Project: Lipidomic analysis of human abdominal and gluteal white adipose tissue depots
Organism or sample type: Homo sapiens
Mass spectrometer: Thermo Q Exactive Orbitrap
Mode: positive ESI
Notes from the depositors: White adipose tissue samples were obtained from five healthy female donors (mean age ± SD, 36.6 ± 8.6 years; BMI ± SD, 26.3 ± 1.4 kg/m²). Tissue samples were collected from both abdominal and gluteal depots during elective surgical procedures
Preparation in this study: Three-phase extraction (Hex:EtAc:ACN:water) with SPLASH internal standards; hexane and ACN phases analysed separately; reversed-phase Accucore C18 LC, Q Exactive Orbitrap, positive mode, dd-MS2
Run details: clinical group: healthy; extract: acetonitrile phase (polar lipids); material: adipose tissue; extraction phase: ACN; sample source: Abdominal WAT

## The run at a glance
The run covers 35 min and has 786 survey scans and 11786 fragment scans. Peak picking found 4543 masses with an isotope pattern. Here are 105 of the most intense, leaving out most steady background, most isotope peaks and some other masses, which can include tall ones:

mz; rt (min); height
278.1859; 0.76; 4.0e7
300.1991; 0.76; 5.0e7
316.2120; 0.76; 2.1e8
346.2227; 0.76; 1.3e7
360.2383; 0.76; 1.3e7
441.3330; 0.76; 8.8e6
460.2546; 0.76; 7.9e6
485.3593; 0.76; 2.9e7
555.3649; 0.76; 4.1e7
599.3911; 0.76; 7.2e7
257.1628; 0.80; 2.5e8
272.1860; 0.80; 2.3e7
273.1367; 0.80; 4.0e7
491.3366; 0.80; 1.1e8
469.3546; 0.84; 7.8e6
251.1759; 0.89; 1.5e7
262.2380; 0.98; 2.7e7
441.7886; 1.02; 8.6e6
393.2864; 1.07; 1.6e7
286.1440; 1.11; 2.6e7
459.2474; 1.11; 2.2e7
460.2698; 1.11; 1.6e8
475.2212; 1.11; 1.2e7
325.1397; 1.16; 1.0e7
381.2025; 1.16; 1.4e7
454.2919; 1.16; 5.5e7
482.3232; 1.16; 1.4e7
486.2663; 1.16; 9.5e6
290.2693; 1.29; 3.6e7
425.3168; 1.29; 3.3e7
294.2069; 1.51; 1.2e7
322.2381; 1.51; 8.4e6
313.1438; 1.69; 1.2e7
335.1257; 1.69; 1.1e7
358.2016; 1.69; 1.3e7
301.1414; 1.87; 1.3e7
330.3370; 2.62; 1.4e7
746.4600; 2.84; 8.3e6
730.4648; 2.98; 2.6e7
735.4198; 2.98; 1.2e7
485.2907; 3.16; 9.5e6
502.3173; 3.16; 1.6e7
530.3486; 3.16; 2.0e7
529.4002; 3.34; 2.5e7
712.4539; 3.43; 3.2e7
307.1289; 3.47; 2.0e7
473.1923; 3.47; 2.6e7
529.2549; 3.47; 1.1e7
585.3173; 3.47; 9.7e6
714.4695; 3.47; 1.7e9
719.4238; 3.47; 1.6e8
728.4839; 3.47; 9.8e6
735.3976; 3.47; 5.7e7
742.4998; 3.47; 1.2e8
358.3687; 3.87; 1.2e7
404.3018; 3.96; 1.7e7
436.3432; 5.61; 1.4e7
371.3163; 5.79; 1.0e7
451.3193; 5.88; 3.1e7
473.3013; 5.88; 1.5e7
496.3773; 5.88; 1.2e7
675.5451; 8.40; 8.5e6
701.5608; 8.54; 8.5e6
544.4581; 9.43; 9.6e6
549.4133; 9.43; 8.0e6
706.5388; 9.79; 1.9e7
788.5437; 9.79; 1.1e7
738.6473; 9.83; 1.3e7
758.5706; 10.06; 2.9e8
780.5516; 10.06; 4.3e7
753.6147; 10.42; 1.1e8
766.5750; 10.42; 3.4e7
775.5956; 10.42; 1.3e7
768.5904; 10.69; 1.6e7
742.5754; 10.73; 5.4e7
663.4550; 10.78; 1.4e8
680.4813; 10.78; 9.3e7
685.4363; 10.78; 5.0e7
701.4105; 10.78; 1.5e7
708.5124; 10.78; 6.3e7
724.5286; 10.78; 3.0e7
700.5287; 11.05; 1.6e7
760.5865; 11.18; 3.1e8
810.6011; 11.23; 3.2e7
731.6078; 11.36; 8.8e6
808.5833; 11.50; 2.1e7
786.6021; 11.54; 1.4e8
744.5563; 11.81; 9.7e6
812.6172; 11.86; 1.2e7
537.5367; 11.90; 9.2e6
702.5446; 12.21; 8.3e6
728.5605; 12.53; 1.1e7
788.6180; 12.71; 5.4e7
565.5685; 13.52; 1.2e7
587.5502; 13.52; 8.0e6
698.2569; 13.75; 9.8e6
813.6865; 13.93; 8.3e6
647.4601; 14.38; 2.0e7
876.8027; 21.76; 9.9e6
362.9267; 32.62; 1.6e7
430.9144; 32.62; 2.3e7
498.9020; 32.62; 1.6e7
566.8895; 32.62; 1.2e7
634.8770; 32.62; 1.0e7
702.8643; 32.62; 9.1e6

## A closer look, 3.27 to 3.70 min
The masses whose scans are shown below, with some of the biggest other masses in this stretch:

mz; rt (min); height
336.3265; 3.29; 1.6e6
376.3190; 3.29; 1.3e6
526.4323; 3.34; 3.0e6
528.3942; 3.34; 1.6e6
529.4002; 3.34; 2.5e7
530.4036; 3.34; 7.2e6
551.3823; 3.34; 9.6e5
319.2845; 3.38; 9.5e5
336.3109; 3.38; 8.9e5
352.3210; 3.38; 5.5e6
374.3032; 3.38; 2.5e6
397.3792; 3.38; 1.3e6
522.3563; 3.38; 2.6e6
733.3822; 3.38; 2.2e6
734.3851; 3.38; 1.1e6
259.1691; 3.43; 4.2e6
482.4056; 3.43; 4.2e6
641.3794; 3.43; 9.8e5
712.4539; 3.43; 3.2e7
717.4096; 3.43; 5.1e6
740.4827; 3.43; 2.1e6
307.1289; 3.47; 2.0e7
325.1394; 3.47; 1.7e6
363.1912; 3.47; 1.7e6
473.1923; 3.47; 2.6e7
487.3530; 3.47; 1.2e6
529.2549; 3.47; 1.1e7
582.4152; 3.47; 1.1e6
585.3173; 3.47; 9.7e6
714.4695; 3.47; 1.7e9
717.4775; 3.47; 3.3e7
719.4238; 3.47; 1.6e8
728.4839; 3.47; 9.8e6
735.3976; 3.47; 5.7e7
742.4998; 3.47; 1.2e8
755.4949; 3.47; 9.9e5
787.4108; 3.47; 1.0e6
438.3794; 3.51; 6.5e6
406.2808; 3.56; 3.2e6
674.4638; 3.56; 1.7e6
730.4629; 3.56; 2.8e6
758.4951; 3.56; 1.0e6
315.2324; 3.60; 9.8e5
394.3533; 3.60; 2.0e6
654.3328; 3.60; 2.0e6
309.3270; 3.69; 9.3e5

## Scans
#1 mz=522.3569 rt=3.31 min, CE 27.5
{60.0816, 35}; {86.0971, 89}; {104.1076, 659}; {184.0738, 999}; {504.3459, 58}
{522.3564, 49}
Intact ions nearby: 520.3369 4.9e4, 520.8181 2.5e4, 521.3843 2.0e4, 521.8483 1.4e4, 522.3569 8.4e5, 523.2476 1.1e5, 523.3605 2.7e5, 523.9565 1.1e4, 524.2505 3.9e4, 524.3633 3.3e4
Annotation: lysophosphatidylcholine; LPC 18:1; C26H52NO7P; [M+H]+.
Assigned peaks:
86.0971 C5H12N+
104.1076 C5H14NO+
184.0738 C5H15NO4P+
504.3459 C26H51NO6P+ loss of H2O
522.3564 C26H53NO7P+ precursor

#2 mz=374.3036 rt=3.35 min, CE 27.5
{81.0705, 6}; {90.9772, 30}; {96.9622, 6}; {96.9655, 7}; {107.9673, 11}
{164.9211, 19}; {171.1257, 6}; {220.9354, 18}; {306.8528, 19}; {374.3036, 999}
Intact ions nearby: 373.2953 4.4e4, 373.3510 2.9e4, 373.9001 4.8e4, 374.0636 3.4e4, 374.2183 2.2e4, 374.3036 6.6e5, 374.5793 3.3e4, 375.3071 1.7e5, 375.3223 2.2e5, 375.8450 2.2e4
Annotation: The ion is C22H41NNaO2+. This ion alone may not settle the call.

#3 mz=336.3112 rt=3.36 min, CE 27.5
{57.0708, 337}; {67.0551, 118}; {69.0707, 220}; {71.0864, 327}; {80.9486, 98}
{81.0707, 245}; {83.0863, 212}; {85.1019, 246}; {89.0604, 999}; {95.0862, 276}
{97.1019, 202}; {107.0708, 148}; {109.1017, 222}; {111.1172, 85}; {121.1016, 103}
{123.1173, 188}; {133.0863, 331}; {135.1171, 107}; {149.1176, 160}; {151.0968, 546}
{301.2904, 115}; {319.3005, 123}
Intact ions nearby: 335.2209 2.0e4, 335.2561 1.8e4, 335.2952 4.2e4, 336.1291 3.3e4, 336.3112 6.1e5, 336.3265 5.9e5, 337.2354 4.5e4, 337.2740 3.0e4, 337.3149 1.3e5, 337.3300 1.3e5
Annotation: Likely Triethylene Glycol Monododecyl Ether, CCCCCCCCCCCCOCCOCCOCCO or a close isomer (C18H38O4, [M+NH4]+). Confidence 0.85. The spectrum may be mixed.
Possible structures for C18H38O4 [M+NH4]+ (probability):
33% Triethylene Glycol Monododecyl Ether, CCCCCCCCCCCCOCCOCCOCCO
67% not listed
Assigned peaks:
57.0708 C4H9+
67.0551 C5H7+
69.0707 C5H9+
71.0864 C5H11+
81.0707 C6H9+
83.0863 C6H11+
85.1019 C6H13+
95.0862 C7H11+
97.1019 C7H13+
107.0708 C4H11O3+
109.1017 C8H13+
111.1172 C8H15+
121.1016 C9H13+
123.1173 C9H15+
135.1171 C10H15+
149.1176 C7H17O3+ loss of C11H25NO
151.0968 C6H15O4+ loss of C12H27N

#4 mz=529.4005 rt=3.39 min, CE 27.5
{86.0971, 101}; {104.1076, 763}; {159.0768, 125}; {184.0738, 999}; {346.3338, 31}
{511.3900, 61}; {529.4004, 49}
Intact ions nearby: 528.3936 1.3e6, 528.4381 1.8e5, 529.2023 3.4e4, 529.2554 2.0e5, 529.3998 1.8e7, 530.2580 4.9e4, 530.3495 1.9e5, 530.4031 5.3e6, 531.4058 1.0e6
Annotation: Level 4: C32H53N2O4+.
Assigned peaks:
86.0971 C5H12N+
104.1076 C5H14NO+
159.0768 C6H11N2O3+
511.3900 C32H51N2O3+ loss of H2O
529.4004 C32H53N2O4+ precursor

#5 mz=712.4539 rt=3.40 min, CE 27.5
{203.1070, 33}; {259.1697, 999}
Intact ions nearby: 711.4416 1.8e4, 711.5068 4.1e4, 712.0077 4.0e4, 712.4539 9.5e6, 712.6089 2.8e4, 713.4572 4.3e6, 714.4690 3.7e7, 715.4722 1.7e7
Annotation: Best ion formula, uncertain: C40H62N3O8+. This ion alone may not settle the call. Confidence 0.73.
Assigned peaks:
259.1697 C17H23O2+

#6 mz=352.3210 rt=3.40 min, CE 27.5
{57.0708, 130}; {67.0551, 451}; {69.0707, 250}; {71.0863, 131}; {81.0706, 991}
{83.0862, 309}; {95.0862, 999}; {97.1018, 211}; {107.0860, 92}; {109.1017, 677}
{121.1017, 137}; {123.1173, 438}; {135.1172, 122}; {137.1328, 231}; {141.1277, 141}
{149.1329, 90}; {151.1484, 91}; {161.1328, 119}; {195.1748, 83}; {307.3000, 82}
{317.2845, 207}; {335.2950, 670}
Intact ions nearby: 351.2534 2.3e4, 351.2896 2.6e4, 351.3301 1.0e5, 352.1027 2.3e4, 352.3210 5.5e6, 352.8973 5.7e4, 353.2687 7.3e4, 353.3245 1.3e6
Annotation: The ion is C22H42NO2+. Confidence 1.00.
Assigned peaks:
57.0708 C4H9+
67.0551 C5H7+
69.0707 C5H9+
71.0863 C5H11+
81.0706 C6H9+
83.0862 C6H11+
95.0862 C7H11+
97.1018 C7H13+
107.0860 C8H11+
109.1017 C8H13+
121.1017 C9H13+
123.1173 C9H15+
135.1172 C10H15+
137.1328 C10H17+
141.1277 C9H17O+
149.1329 C11H17+
151.1484 C11H19+
161.1328 C12H17+
195.1748 C13H23O+ loss of C9H19NO
307.3000 C21H39O+ loss of CH3NO
317.2845 C22H37O+ loss of H2O + NH3
335.2950 C22H39O2+ loss of NH3

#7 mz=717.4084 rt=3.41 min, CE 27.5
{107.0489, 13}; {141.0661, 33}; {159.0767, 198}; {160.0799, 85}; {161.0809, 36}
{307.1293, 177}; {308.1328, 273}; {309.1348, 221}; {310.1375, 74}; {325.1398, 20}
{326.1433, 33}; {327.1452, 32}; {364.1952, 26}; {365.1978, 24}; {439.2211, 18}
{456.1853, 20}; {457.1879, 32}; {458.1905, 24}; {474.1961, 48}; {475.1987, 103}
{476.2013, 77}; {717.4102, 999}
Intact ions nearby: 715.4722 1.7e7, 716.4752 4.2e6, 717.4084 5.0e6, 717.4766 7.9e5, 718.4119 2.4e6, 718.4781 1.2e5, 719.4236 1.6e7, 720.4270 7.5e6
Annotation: Elutes with scan 5, and the two masses fit one molecule, C40H58N2O8, as [M+NH4]+ there and [M+Na]+ here. Without that clue: Low-mass fragments fit 159.0767 C6H11N2O3+, 141.0661 C6H9N2O2+.

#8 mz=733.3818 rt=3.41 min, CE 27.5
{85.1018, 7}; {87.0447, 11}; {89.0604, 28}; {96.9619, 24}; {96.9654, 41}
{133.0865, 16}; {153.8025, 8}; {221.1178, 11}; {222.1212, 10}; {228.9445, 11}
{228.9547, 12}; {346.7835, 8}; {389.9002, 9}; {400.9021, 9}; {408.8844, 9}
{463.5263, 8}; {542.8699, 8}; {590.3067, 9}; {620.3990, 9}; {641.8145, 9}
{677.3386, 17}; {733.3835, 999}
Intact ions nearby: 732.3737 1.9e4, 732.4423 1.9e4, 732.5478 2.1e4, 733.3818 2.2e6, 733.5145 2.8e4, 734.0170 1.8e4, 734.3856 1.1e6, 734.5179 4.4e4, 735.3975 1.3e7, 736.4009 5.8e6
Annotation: Appears at about the same time as scan 5, and the two masses fit one molecule, C40H58N2O8, as [M+NH4]+ there and [M+K]+ here. From this scan alone: Low-mass fragments fit 133.0865 C6H13O3+, 89.0604 C4H9O2+, 87.0447 C4H7O2+, 85.1018 C6H13+. Possible markers: 133.0865 (polyethylene glycol unit), 89.0604 (polyethylene glycol unit).

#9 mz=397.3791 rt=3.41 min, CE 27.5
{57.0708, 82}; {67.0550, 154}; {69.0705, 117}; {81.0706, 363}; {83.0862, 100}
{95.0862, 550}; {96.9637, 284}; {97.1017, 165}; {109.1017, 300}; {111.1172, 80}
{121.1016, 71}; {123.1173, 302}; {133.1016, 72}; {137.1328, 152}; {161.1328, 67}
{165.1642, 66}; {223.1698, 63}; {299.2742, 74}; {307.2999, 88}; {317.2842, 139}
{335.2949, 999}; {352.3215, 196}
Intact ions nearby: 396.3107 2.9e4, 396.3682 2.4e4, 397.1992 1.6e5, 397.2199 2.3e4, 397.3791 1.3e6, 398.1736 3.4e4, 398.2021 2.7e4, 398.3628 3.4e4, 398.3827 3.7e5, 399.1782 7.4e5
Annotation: Precursor loses C2H7N to 352.3215. Low-mass fragments fit 165.1642 C12H21+, 161.1328 C12H17+, 137.1328 C10H17+, 133.1016 C10H13+, 123.1173 C9H15+, 121.1016 C9H13+, 111.1172 C8H15+, 109.1017 C8H13+, 97.1017 C7H13+, 95.0862 C7H11+, 83.0862 C6H11+, 81.0706 C6H9+, 69.0705 C5H9+. Ranked ion formulas (unconfirmed): C24H49N2O2+ 0.30.

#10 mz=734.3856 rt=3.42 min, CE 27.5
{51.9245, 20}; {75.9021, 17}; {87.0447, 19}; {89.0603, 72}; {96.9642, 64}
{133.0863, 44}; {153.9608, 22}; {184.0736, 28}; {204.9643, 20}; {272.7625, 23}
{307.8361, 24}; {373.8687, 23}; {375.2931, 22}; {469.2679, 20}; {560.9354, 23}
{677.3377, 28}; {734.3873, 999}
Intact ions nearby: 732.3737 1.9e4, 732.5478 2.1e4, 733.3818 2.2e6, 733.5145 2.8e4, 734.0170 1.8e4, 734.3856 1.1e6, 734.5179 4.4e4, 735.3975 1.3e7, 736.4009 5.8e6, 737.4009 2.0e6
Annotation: Low-mass fragments fit 133.0863 C6H13O3+, 89.0603 C4H9O2+, 87.0447 C4H7O2+. Possible markers: 133.0863 (polyethylene glycol unit), 89.0603 (polyethylene glycol unit).

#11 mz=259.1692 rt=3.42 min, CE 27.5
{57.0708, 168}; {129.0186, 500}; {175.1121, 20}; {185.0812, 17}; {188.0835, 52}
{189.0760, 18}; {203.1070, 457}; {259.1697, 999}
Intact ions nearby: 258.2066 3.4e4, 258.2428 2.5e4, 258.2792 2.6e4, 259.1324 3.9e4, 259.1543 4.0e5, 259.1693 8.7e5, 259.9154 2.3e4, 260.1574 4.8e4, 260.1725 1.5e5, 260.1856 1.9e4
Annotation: Comes out with scan 5, which has this ion among its fragments, so it may be a piece broken off in the ion source. Without that clue: Precursor loses C4H8 to 203.1070.

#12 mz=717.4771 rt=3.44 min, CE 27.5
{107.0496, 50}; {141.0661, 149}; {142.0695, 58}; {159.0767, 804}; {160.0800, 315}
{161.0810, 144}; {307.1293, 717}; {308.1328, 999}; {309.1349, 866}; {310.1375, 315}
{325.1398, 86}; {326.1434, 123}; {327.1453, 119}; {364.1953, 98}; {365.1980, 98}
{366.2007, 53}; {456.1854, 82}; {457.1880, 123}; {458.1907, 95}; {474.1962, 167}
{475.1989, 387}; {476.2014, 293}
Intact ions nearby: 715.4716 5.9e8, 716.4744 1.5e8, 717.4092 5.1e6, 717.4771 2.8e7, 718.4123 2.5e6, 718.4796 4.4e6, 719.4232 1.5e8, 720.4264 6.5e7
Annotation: Low-mass fragments fit 159.0767 C6H11N2O3+, 141.0661 C6H9N2O2+, 107.0496 C7H7O+. Ranked ion formulas (unconfirmed): C34H65N6O10+ 0.27.

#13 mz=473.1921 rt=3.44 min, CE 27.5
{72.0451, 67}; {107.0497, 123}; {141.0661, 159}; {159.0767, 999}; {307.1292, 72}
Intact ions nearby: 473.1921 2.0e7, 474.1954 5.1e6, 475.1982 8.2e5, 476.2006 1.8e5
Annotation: C24H29N2O8+; most likely C24H28N2O8 as [M+H]+. No structure assigned. Confidence 0.81.
Possible structures for C24H28N2O8 [M+H]+ (probability):
20% O=C(CCc1ccc(O)cc1)OCCNC(=O)C(=O)NCCOC(=O)CCc1ccc(O)cc1 (in silico)
80% not listed
Assigned peaks:
72.0451 C3H6NO+
107.0497 C7H7O+
141.0661 C6H9N2O2+
159.0767 C6H11N2O3+
307.1292 C15H19N2O5+ loss of C9H10O3

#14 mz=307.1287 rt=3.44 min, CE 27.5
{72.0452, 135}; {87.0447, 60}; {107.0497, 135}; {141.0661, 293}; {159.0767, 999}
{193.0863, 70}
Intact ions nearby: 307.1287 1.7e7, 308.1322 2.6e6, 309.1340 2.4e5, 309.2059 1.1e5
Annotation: Best ion formula, uncertain: C15H19N2O5+. May be an in-source fragment. Confidence 0.90.
Assigned peaks:
72.0452 C3H6NO+
87.0447 C4H7O2+
107.0497 C7H7O+
141.0661 C6H9N2O2+ loss of C9H10O3
159.0767 C6H11N2O3+ loss of C9H8O2
193.0863 C11H13O3+ loss of C4H6N2O2

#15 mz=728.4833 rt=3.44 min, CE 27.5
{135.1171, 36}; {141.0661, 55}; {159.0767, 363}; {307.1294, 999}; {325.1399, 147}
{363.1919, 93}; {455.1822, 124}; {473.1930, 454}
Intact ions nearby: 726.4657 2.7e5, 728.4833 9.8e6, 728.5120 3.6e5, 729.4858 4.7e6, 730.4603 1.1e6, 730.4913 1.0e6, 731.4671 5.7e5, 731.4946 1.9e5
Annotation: Low-mass fragments fit 159.0767 C6H11N2O3+, 141.0661 C6H9N2O2+.

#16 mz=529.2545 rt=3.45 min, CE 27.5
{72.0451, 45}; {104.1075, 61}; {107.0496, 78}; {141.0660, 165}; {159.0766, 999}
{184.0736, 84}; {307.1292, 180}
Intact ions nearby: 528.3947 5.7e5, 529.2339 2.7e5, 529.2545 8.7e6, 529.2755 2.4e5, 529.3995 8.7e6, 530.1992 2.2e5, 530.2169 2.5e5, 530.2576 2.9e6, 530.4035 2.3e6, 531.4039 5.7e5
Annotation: C28H37N2O8+; most likely C28H36N2O8 as [M+H]+. No structure assigned. Confidence 0.90. The spectrum may be mixed.
Possible structures for C28H36N2O8 [M+H]+ (probability):
19% CC(C)(C)c1cc(CCC(=O)OCCNC(=O)C(=O)NCCOC(=O)CCc2ccc(O)cc2)ccc1O (in silico)
81% not listed
Assigned peaks:
72.0451 C3H6NO+
104.1075 C5H14NO+
107.0496 C7H7O+
141.0660 C6H9N2O2+
159.0766 C6H11N2O3+
307.1292 C15H19N2O5+

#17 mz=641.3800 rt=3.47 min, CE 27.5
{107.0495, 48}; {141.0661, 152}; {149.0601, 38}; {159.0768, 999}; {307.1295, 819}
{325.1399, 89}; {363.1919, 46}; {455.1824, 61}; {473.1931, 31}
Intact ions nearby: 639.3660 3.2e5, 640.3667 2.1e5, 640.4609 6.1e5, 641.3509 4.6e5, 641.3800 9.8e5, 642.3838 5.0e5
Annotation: C36H53N2O8+; most likely C36H52N2O8 as [M+H]+. No structure assigned. Confidence 0.74.
Assigned peaks:
107.0495 C7H7O+
141.0661 C6H9N2O2+
159.0768 C6H11N2O3+
307.1295 C15H19N2O5+
325.1399 C15H21N2O6+
363.1919 C19H27N2O5+
455.1824 C24H27N2O7+ loss of C12H26O

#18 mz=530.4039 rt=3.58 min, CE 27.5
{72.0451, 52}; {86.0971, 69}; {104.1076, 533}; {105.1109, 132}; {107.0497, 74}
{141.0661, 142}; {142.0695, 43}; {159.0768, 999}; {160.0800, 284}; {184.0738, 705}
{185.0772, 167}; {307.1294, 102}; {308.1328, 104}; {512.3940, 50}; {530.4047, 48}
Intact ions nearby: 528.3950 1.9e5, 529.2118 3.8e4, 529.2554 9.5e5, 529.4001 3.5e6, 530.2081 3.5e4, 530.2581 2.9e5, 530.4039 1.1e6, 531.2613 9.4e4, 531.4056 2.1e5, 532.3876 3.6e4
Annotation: Low-mass fragments fit 159.0768 C6H11N2O3+, 141.0661 C6H9N2O2+, 107.0497 C7H7O+, 104.1076 C5H14NO+, 86.0971 C5H12N+, 72.0451 C3H6NO+. Possible markers: 104.1076 (choline).

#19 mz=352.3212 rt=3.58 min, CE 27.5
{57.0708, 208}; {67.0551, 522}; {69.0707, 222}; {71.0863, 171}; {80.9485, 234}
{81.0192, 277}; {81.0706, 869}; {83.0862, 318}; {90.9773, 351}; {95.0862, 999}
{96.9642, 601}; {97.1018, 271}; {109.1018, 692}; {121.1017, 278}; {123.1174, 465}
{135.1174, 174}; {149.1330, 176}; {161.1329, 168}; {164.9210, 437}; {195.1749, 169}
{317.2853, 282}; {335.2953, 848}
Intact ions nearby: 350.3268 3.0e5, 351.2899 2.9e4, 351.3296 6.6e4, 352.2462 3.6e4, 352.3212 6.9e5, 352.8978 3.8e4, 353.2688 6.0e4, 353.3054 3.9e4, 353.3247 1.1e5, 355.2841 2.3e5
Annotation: C22H42NO2+; most likely C22H38O2 as [M+NH4]+. No structure assigned. Confidence 0.87.
Assigned peaks:
57.0708 C4H9+
67.0551 C5H7+
69.0707 C5H9+
71.0863 C5H11+
81.0706 C6H9+
83.0862 C6H11+
95.0862 C7H11+
97.1018 C7H13+
109.1018 C8H13+
121.1017 C9H13+
123.1174 C9H15+
135.1174 C10H15+
149.1330 C11H17+
161.1329 C12H17+
195.1749 C13H23O+ loss of C9H19NO
317.2853 C22H37O+ loss of H2O + NH3
335.2953 C22H39O2+ loss of NH3

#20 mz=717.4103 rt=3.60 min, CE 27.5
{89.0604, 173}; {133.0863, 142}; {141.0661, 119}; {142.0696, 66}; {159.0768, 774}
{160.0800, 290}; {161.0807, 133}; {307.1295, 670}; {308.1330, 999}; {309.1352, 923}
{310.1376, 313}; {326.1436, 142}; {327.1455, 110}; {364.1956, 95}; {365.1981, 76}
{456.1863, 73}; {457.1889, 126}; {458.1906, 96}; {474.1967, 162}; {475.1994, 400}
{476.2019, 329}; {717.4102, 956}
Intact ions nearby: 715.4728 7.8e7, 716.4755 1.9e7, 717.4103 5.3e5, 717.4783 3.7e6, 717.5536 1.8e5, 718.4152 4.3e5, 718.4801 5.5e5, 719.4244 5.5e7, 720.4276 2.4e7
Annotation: Appears at about the same time as scan 5, and the two masses fit one molecule, C40H58N2O8, as [M+NH4]+ there and [M+Na]+ here. Going by this scan only: Low-mass fragments fit 159.0768 C6H11N2O3+, 141.0661 C6H9N2O2+, 133.0863 C6H13O3+, 89.0604 C4H9O2+. Possible markers: 89.0604 (polyethylene glycol unit). The spectrum may be mixed.

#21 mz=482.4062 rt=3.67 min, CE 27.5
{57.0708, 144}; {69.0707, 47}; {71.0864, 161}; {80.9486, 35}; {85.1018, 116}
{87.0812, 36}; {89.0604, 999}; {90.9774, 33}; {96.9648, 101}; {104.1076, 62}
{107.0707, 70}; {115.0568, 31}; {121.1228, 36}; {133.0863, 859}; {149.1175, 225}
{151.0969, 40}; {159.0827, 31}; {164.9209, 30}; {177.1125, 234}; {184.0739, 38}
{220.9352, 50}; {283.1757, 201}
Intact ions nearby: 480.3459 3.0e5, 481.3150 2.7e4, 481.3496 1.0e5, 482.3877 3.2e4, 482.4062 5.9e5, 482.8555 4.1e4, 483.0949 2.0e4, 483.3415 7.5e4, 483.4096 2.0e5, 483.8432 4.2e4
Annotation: C25H56NO7+; most likely C25H52O7 as [M+NH4]+. No structure assigned. Confidence 0.89.
Possible structures for C25H52O7 [M+NH4]+ (probability):
23% CCCCCCCCCCCCCOCCOCCOCCOCCOCCOCCO
6% CCCCCCCCCCCC(C)OCCOCCOCCOCCOCCOCCO (in silico)
71% not listed
Assigned peaks:
57.0708 C4H9+
69.0707 C5H9+
71.0864 C5H11+
85.1018 C6H13+
107.0707 C4H11O3+
149.1175 C7H17O3+
151.0969 C6H15O4+
283.1757 C12H27O7+ loss of C13H29N

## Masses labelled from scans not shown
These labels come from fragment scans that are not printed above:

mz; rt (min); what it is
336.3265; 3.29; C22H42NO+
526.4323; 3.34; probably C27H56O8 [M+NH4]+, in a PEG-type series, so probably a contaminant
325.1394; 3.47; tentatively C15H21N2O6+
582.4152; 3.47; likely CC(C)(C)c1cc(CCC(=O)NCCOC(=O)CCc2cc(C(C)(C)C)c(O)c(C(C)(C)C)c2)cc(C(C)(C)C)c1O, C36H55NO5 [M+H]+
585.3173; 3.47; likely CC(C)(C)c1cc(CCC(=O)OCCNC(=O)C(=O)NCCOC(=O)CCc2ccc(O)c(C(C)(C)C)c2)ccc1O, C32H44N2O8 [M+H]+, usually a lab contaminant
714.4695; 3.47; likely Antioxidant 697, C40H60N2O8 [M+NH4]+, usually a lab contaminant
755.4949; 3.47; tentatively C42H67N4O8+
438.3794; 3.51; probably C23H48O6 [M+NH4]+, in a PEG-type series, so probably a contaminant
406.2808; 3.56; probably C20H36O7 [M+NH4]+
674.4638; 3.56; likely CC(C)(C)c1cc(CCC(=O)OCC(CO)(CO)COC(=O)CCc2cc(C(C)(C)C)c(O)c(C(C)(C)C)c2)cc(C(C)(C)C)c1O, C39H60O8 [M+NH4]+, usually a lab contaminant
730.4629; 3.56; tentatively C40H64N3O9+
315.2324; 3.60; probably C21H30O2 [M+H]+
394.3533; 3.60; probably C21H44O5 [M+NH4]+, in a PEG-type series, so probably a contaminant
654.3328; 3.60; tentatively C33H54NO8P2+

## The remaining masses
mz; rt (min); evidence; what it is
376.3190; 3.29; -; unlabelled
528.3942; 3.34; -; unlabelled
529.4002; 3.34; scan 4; C32H53N2O4+
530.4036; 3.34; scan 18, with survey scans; probably an isotope peak of 529.4002
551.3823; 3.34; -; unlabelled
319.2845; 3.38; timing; probably [M+H]+ of the molecule that gives 336.3109 (likely Triethylene Glycol Monododecyl Ether or an isomer), usually a lab contaminant
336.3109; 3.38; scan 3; likely Triethylene Glycol Monododecyl Ether or an isomer, C18H38O4 [M+NH4]+ (the spectrum may be mixed), usually a lab contaminant
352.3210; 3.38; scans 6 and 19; probably C22H38O2 [M+NH4]+
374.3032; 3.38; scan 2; probably C22H41NNaO2+
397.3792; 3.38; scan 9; unlabelled
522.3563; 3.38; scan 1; LPC 18:1, C26H52NO7P [M+H]+
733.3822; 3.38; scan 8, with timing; probably [M+K]+ of the molecule that gives 712.4539 (tentatively C40H58N2O8)
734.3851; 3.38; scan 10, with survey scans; probably an isotope peak of 733.3822
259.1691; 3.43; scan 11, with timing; probably an in-source fragment of the molecule that gives 712.4539 (tentatively C40H58N2O8)
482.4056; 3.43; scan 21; probably C25H52O7 [M+NH4]+, in a PEG-type series, so probably a contaminant
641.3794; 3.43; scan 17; probably C36H52N2O8 [M+H]+
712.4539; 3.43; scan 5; tentatively C40H62N3O8+, which with 717.4096, 733.3822 and 259.1691 fits [M+NH4]+ of C40H58N2O8
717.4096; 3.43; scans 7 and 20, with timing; probably [M+Na]+ of the molecule that gives 712.4539 (tentatively C40H58N2O8)
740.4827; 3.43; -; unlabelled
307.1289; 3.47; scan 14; tentatively C15H19N2O5+
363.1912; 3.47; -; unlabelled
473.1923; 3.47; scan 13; probably C24H28N2O8 [M+H]+
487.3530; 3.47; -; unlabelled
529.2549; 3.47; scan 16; probably C28H36N2O8 [M+H]+ (the spectrum may be mixed)
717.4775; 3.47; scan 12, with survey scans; probably an isotope peak of 714.4695
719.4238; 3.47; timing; probably [M+Na]+ of the molecule that gives 714.4695 (likely Antioxidant 697), usually a lab contaminant
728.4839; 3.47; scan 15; unlabelled
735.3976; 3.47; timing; probably [M+K]+ of the molecule that gives 714.4695 (likely Antioxidant 697), usually a lab contaminant
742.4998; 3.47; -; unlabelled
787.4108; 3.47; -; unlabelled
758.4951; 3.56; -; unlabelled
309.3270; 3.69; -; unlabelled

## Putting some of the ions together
- At 3.38 min, 2 masses probably come from one molecule, likely Triethylene Glycol Monododecyl Ether or an isomer (C18H38O4), usually a lab contaminant: 336.3109 [M+NH4]+ and 319.2845 [M+H]+.
- At 3.43 min, 4 masses probably come from one molecule, C40H58N2O8: 712.4539 [M+NH4]+, 717.4096 [M+Na]+, 733.3822 [M+K]+ and 259.1691 fragment.
- At 3.47 min, 3 masses probably come from one molecule, likely Antioxidant 697 (C40H60N2O8), usually a lab contaminant: 714.4695 [M+NH4]+, 719.4238 [M+Na]+ and 735.3976 [M+K]+.